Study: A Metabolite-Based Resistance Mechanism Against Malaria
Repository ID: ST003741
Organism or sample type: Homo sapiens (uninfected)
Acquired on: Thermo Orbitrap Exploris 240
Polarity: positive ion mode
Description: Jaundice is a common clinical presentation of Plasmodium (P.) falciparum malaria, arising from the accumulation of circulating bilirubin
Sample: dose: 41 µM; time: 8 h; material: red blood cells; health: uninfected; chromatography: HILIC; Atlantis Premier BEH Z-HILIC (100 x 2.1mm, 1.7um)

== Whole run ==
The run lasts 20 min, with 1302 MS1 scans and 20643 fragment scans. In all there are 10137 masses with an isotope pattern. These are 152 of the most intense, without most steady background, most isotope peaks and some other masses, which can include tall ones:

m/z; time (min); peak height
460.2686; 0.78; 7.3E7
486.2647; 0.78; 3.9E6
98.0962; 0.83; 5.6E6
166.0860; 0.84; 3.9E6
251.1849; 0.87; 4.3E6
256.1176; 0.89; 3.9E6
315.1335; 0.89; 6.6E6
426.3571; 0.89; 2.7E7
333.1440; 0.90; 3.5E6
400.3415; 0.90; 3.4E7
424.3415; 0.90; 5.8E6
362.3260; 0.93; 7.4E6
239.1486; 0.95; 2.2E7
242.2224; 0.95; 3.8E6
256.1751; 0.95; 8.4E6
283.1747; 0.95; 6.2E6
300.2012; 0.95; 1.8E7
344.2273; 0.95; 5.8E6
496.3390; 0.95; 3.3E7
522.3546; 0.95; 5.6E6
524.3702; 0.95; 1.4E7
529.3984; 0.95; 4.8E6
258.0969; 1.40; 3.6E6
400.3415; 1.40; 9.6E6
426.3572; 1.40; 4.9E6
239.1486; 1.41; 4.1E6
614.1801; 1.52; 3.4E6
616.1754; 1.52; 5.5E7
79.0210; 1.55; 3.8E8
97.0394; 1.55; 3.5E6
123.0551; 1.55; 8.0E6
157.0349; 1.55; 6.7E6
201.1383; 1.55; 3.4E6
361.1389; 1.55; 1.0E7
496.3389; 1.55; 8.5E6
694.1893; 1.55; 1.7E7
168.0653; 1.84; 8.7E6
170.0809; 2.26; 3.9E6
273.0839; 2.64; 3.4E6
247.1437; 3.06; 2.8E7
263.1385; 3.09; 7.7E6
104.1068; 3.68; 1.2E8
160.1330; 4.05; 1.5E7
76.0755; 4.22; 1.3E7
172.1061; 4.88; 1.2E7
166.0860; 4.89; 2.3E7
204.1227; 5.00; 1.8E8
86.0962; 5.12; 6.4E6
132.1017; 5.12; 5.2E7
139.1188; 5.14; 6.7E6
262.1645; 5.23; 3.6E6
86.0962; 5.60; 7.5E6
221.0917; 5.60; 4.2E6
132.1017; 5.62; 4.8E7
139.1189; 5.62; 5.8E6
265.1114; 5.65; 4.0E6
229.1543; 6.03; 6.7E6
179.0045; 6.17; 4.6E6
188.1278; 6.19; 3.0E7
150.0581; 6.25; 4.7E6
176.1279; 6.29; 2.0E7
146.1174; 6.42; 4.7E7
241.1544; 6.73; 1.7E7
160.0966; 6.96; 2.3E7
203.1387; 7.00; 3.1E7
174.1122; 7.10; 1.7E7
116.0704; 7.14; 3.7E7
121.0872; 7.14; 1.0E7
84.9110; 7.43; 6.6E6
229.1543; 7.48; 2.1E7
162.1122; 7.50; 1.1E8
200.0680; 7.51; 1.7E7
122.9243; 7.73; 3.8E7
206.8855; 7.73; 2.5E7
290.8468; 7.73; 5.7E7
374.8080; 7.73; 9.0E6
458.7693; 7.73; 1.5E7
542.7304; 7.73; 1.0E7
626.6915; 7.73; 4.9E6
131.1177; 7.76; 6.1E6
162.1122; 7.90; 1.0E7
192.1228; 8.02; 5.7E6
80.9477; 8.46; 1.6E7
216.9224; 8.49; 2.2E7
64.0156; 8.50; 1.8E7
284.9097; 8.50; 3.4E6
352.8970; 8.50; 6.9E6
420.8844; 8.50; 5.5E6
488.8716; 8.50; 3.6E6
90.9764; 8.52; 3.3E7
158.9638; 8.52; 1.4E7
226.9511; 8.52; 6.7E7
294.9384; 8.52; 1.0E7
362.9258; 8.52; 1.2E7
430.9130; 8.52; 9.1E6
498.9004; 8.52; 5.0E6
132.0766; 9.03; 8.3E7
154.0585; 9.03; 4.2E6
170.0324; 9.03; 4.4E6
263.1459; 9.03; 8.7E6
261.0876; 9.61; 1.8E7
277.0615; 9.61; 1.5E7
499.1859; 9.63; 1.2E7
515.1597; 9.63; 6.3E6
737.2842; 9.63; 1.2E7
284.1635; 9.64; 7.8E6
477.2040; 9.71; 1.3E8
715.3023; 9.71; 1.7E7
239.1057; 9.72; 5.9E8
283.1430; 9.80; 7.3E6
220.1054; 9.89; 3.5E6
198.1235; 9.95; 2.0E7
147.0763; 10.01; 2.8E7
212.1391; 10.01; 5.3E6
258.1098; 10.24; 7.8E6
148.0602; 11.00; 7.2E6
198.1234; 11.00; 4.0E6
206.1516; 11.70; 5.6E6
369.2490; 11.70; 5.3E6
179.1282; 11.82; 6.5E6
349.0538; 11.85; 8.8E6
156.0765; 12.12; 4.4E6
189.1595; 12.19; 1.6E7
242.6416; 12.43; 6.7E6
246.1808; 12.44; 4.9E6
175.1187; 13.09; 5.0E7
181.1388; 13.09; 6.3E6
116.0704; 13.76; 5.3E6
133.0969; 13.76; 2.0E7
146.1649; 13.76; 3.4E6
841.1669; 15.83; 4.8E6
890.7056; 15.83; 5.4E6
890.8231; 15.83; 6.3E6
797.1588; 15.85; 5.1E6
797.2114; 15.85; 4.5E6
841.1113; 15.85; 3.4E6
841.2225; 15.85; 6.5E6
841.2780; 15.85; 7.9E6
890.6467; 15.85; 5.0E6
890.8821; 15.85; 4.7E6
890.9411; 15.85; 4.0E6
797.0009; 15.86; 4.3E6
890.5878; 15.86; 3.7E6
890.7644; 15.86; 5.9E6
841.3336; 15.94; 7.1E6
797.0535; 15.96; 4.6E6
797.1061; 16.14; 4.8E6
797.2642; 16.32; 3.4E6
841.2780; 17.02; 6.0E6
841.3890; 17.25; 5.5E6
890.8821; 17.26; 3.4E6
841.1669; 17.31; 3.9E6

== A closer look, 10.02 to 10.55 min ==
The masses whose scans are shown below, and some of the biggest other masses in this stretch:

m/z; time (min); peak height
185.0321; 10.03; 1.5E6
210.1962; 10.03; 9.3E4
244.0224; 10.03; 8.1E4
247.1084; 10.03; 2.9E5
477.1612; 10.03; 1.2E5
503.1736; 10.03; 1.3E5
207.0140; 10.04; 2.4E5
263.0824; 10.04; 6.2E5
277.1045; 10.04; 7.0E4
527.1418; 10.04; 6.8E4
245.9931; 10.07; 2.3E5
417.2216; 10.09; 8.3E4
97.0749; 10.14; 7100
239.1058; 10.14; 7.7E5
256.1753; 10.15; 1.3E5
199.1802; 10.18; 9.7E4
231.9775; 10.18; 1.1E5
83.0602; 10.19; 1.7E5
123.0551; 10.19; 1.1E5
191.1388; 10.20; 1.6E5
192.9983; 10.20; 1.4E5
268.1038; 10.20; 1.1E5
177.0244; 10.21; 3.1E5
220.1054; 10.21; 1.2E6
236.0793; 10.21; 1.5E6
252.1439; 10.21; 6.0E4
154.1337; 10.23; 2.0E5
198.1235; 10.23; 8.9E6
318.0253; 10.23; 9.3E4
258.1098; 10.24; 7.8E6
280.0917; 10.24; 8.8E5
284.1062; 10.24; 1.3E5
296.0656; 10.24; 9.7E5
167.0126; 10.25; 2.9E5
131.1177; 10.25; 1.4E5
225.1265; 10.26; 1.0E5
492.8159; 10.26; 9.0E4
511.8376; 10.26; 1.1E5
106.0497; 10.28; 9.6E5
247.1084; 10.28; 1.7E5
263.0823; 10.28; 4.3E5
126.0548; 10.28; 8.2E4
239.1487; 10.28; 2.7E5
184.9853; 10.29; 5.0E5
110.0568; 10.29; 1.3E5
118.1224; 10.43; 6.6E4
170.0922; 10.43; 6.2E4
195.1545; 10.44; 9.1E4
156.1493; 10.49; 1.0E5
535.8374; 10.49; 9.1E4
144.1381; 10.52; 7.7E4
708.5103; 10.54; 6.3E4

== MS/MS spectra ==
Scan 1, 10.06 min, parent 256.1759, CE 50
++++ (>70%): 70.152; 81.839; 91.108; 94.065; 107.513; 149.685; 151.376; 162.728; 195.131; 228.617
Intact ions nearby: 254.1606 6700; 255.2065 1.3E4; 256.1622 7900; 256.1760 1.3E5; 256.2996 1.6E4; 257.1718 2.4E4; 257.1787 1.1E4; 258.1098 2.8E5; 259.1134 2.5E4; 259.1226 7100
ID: Tentative composition C10H26NO6+. This ion alone may not settle the call. Much of the strong signal is not assigned to this ion.

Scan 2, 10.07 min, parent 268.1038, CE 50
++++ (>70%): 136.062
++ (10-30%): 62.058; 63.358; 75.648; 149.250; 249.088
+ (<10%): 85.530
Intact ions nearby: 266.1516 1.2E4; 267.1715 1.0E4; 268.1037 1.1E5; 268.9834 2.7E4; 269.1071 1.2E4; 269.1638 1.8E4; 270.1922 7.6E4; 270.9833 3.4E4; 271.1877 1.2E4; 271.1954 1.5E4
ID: Ion formula C10H14N5O4+; adduct and structure open. (p = 0.93).
Structure candidates for C10H13N5O4 [M+H]+, most likely first: 2-(hydroxymethyl)-5-(2-imino-1H-purin-9-yl)oxolane-3,4-diol, N=c1nc2c(c[nH]1)ncn2C1OC(CO)C(O)C1O (0.22); Adenosine, Nc1ncnc2c1ncn2C1OC(CO)C(O)C1O (0.04); 2-(6-aminopurin-9-yl)oxane-3,4,5-triol, Nc1ncnc2c1ncn2C1OCC(O)C(O)C1O (0.04); Nc1nncc2c1ncn2C1OC(CO)C(O)C1O (0.04); none of these (0.66)
Peaks: 136.062 C5H6N5+

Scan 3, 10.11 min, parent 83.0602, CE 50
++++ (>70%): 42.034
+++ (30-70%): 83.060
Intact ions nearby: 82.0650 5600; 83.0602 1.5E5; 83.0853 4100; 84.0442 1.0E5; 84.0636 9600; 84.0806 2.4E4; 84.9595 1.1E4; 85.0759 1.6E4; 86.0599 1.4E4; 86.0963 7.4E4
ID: Ion formula C4H7N2+; adduct and structure open. A better scan would help confirm this. (p = 0.98).
Peaks: 83.060 C4H7N2+ precursor; 42.034 C2H4N+ loss of C2H3N

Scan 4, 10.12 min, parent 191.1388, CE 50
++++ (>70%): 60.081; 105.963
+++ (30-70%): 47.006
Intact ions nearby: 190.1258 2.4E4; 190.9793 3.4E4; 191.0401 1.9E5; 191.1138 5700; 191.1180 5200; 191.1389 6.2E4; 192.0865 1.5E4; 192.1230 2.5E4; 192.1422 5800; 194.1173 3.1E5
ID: Tentative composition C8H19N2O3+. The spectrum may be mixed.

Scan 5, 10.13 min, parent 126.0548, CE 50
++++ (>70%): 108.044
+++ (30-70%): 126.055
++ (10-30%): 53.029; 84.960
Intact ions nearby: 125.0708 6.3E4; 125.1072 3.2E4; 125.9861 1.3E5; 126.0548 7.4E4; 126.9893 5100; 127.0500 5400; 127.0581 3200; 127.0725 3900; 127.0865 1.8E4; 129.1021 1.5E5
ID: Likely formula C6H7NO2 ([M+H]+, ion C6H8NO2+). (p = 0.78) The spectrum may be mixed.
Peaks: 126.055 C6H8NO2+ precursor; 108.044 C6H6NO+ loss of H2O

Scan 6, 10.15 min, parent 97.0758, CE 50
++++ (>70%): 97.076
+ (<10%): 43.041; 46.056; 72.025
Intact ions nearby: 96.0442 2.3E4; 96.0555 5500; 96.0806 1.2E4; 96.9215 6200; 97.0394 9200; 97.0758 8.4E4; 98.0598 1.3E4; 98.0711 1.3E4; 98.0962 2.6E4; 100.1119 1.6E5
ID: Tentative composition C5H9N2+.

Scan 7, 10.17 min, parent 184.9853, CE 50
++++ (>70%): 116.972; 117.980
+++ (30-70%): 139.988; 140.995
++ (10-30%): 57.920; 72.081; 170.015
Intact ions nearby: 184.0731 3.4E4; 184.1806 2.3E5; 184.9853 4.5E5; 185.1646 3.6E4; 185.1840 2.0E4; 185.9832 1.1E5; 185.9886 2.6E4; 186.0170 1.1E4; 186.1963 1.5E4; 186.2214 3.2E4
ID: Reads as inorganic or metal-containing ion. (p = 0.80)

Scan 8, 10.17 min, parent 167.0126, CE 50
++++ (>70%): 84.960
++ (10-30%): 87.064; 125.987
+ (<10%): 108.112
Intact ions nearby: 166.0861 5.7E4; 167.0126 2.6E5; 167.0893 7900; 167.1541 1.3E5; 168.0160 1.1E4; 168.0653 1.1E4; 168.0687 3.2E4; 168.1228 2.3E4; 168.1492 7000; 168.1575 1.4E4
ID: Reads as inorganic or metal-containing ion. (p = 0.65)

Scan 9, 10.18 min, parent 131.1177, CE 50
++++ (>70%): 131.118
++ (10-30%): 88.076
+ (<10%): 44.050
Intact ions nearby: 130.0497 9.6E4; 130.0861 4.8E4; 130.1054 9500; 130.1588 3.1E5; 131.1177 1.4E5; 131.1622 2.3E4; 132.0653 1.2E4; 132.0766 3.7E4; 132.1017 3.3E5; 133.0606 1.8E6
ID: Likely formula C6H14N2O ([M+H]+, ion C6H15N2O+). A better scan would help confirm this. (p = 0.71).
Peaks: 131.118 C6H15N2O+ precursor; 88.076 C4H10NO+ loss of C2H5N; 44.050 C2H6N+ loss of C4H9NO

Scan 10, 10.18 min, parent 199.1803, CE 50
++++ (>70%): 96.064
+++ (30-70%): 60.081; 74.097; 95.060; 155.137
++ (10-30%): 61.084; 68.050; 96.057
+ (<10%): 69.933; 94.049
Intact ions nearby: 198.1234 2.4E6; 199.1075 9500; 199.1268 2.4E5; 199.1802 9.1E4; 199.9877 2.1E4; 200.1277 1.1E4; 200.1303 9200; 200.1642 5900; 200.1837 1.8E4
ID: Tentative composition C11H23N2O+. (p = 0.54) The spectrum may be mixed.
Peaks: 95.060 C5H7N2+; 74.097 C4H12N+; 68.050 C4H6N+; 60.081 C3H10N+

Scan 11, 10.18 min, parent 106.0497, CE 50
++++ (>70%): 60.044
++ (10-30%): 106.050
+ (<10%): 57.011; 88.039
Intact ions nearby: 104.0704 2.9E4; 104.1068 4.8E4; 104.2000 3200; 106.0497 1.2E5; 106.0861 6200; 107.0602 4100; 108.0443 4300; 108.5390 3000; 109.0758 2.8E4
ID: Likely formula C3H7NO3 ([M+H]+, ion C3H8NO3+). (p = 0.85).
Structure candidates for C3H7NO3 [M+H]+, most likely first: SERINE, NC(CO)C(=O)O (0.43); N,2-dihydroxy-N-methylacetamide, CN(O)C(=O)CO (in silico) (0.03); none of these (0.54)
Peaks: 106.050 C3H8NO3+ precursor; 88.039 C3H6NO2+ loss of H2O; 60.044 C2H6NO+ loss of CH2O2

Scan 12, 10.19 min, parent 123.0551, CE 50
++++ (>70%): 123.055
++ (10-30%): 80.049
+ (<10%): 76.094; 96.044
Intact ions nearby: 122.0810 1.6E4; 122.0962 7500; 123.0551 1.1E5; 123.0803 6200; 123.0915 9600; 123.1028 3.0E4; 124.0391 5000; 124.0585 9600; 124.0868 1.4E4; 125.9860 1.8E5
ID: Likely formula C6H6N2O ([M+H]+, ion C6H7N2O+). (p = 0.83).
Structure candidates for C6H6N2O [M+H]+, most likely first: Nicotinamide, NC(=O)c1cccnc1 (0.49); Isonicotinamide, NC(=O)c1ccncc1 (0.14); CC1=NNC(=O)C12C=C2 (in silico) (0.03); none of these (0.34)
Peaks: 123.055 C6H7N2O+ precursor; 96.044 C5H6NO+ loss of HCN; 80.049 C5H6N+ loss of HNCO

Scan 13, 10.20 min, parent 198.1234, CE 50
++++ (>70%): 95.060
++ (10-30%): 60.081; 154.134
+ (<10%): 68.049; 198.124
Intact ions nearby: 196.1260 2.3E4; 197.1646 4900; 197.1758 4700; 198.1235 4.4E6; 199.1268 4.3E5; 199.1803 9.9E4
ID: Likely Hercynine, C[N+](C)(C)C(Cc1cnc[nH]1)C(=O)[O-] (C9H15N3O2, [M+H]+). (p = 0.71). Class: Carboxylic acids and derivatives.
Structure candidates for C9H15N3O2 [M+H]+, most likely first: Hercynine, C[N+](C)(C)C(Cc1cnc[nH]1)C(=O)[O-] (0.71); none of these (0.29)
Peaks: 198.124 C9H16N3O2+ precursor; 154.134 C8H16N3+ loss of CO2; 95.060 C5H7N2+; 68.049 C4H6N+; 60.081 C3H10N+ protonated trimethylamine

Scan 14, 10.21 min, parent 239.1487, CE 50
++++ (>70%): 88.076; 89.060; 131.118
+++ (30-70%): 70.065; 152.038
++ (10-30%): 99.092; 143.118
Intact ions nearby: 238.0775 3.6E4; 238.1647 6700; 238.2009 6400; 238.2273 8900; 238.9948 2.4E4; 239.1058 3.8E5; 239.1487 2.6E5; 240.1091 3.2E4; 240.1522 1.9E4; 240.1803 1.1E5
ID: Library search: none. No formula scored well. Small ions: 143.118 C7H15N2O+, 131.118 C6H15N2O+, 99.092 C5H11N2+, 89.060 C4H9O2+, 88.076 C4H10NO+, 70.065 C4H8N+. Often a marker: 89.060 (polyethylene glycol unit), 70.065 (proline immonium); isomers are possible. The spectrum may be mixed.

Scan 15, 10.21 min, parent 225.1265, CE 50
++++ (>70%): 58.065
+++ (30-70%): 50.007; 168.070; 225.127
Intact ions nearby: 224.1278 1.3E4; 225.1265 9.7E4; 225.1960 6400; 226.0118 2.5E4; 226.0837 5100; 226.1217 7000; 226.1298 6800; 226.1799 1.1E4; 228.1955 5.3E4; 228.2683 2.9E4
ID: Likely formula C8H20N2O3S ([M+H]+, ion C8H21N2O3S+). A better scan would help confirm this. (p = 0.78).
Peaks: 225.127 C8H21N2O3S+ precursor; 58.065 C3H8N+

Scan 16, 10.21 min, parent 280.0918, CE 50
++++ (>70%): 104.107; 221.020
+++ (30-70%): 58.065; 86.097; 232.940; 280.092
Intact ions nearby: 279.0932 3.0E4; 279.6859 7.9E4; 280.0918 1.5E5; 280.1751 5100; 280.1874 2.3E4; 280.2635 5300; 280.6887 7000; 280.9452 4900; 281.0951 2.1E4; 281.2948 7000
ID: Tentative composition C8H20NNaO6P+. A better scan would help confirm this. (p = 0.90).
Peaks: 280.092 C8H20NNaO6P+ precursor; 104.107 C5H14NO+; 86.097 C5H12N+; 58.065 C3H8N+

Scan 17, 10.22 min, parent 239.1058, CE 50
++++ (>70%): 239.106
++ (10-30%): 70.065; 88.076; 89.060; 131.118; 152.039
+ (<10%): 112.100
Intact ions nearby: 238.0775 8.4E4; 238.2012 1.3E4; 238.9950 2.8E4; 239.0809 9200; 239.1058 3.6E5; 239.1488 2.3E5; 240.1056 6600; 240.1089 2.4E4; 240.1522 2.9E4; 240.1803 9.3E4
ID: Likely 4-(2-Hydroxyethyl)-1-piperazineethanesulfonic acid, O=S(=O)(O)CCN1CCN(CCO)CC1 (C8H18N2O4S, [M+H]+). (p = 0.86).
Structure candidates for C8H18N2O4S [M+H]+, most likely first: 4-(2-Hydroxyethyl)-1-piperazineethanesulfonic acid, O=S(=O)(O)CCN1CCN(CCO)CC1 (0.86); none of these (0.14)
Peaks: 239.106 C8H19N2O4S+ precursor; 131.118 C6H15N2O+ (*N1CCN(CCO)CC1); 89.060 C4H9O2+; 88.076 C4H10NO+; 70.065 C4H8N+

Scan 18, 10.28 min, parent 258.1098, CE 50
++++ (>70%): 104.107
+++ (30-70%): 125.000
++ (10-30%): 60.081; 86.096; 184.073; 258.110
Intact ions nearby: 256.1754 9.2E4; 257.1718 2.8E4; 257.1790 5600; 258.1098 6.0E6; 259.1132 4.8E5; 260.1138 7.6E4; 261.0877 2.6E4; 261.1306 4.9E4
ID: Appears at about the same time as scan 16, and the two masses fit one molecule, C8H20NO6P, as [M+Na]+ there and [M+H]+ here. Glycero-3-phosphocholine, C8H20NO6P, [M+H]+, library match (level 2). SMILES C[N+](C)(C)CCOP(=O)([O-])OCC(O)CO.
Peaks: 258.110 C8H21NO6P+ precursor; 184.073 C5H15NO4P+ loss of C3H6O2; 125.000 C2H6O4P+; 104.107 C5H14NO+; 86.096 C5H12N+; 60.081 C3H10N+

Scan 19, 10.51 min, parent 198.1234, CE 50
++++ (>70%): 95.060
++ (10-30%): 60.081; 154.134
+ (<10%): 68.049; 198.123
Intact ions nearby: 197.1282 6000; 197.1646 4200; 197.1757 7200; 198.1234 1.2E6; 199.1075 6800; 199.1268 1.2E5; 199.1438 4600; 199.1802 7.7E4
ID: Likely Hercynine, C[N+](C)(C)C(Cc1cnc[nH]1)C(=O)[O-] (C9H15N3O2, [M+H]+). (p = 0.71).
Structure candidates for C9H15N3O2 [M+H]+, most likely first: Hercynine, C[N+](C)(C)C(Cc1cnc[nH]1)C(=O)[O-] (0.71); none of these (0.29)
Peaks: 198.123 C9H16N3O2+ precursor; 154.134 C8H16N3+ loss of CO2; 95.060 C5H7N2+; 68.049 C4H6N+; 60.081 C3H10N+ protonated trimethylamine

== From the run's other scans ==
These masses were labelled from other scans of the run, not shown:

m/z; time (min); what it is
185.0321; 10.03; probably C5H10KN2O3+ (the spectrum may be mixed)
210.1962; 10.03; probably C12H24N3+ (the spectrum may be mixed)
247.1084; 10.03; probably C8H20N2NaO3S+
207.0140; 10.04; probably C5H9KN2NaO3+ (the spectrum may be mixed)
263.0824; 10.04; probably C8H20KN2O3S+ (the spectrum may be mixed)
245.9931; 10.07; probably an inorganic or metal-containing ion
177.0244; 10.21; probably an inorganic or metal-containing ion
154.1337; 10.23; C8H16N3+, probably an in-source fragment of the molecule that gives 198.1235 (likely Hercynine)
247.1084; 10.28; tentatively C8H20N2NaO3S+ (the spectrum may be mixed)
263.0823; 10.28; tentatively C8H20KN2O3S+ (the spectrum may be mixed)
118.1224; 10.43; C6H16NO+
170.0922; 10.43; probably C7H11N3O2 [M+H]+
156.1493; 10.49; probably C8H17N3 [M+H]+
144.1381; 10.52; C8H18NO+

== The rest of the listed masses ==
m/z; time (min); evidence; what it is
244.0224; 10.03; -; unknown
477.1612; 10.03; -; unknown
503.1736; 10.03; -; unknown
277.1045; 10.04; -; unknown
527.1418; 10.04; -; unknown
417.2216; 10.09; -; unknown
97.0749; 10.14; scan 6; tentatively C5H9N2+
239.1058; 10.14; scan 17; likely 4-(2-Hydroxyethyl)-1-piperazineethanesulfonic acid, C8H18N2O4S [M+H]+, usually a lab contaminant
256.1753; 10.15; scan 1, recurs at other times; tentatively C10H26NO6+ (the spectrum may be mixed) (perhaps background, or a peak's tail)
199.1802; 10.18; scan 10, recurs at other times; tentatively C11H23N2O+ (the spectrum may be mixed) (perhaps background, or a peak's tail)
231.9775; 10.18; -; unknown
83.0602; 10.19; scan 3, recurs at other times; probably C4H7N2+ (perhaps background, or a peak's tail)
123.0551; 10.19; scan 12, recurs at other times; probably C6H6N2O [M+H]+ (perhaps background, or a peak's tail)
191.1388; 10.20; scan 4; tentatively C8H19N2O3+ (the spectrum may be mixed)
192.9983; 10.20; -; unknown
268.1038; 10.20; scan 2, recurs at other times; C10H14N5O4+ (perhaps background, or a peak's tail)
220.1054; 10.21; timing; probably [M+Na]+ of the molecule that gives 198.1235 (likely Hercynine)
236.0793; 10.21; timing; probably [M+K]+ of the molecule that gives 198.1235 (likely Hercynine)
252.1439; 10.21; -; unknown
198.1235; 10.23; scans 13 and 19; likely Hercynine, C9H15N3O2 [M+H]+
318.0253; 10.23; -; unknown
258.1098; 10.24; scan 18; putatively Glycero-3-phosphocholine, C8H20NO6P [M+H]+
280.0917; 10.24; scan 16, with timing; probably [M+Na]+ of the molecule that gives 258.1098 (putatively Glycero-3-phosphocholine)
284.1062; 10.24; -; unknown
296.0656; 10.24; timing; probably [M+K]+ of the molecule that gives 258.1098 (putatively Glycero-3-phosphocholine)
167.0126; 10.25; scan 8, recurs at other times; probably an inorganic or metal-containing ion (perhaps background, or a peak's tail)
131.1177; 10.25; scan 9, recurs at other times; probably C6H14N2O [M+H]+ (perhaps background, or a peak's tail)
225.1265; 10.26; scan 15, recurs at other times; probably C8H20N2O3S [M+H]+ (perhaps background, or a peak's tail)
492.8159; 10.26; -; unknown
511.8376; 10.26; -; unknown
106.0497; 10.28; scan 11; probably C3H7NO3 [M+H]+
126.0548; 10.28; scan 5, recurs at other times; probably C6H7NO2 [M+H]+ (the spectrum may be mixed) (perhaps background, or a peak's tail)
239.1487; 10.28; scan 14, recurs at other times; unknown (perhaps background, or a peak's tail)
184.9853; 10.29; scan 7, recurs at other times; probably an inorganic or metal-containing ion (perhaps background, or a peak's tail)
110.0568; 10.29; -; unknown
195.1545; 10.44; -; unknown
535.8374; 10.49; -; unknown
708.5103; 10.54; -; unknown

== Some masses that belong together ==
- At 10.23 min, 4 masses probably come from one molecule, likely Hercynine (C9H15N3O2): 198.1235 [M+H]+, 220.1054 [M+Na]+, 236.0793 [M+K]+ and 154.1337 fragment.
- At 10.24 min, 3 masses probably come from one molecule, putatively Glycero-3-phosphocholine (C8H20NO6P): 258.1098 [M+H]+, 280.0917 [M+Na]+ and 296.0656 [M+K]+.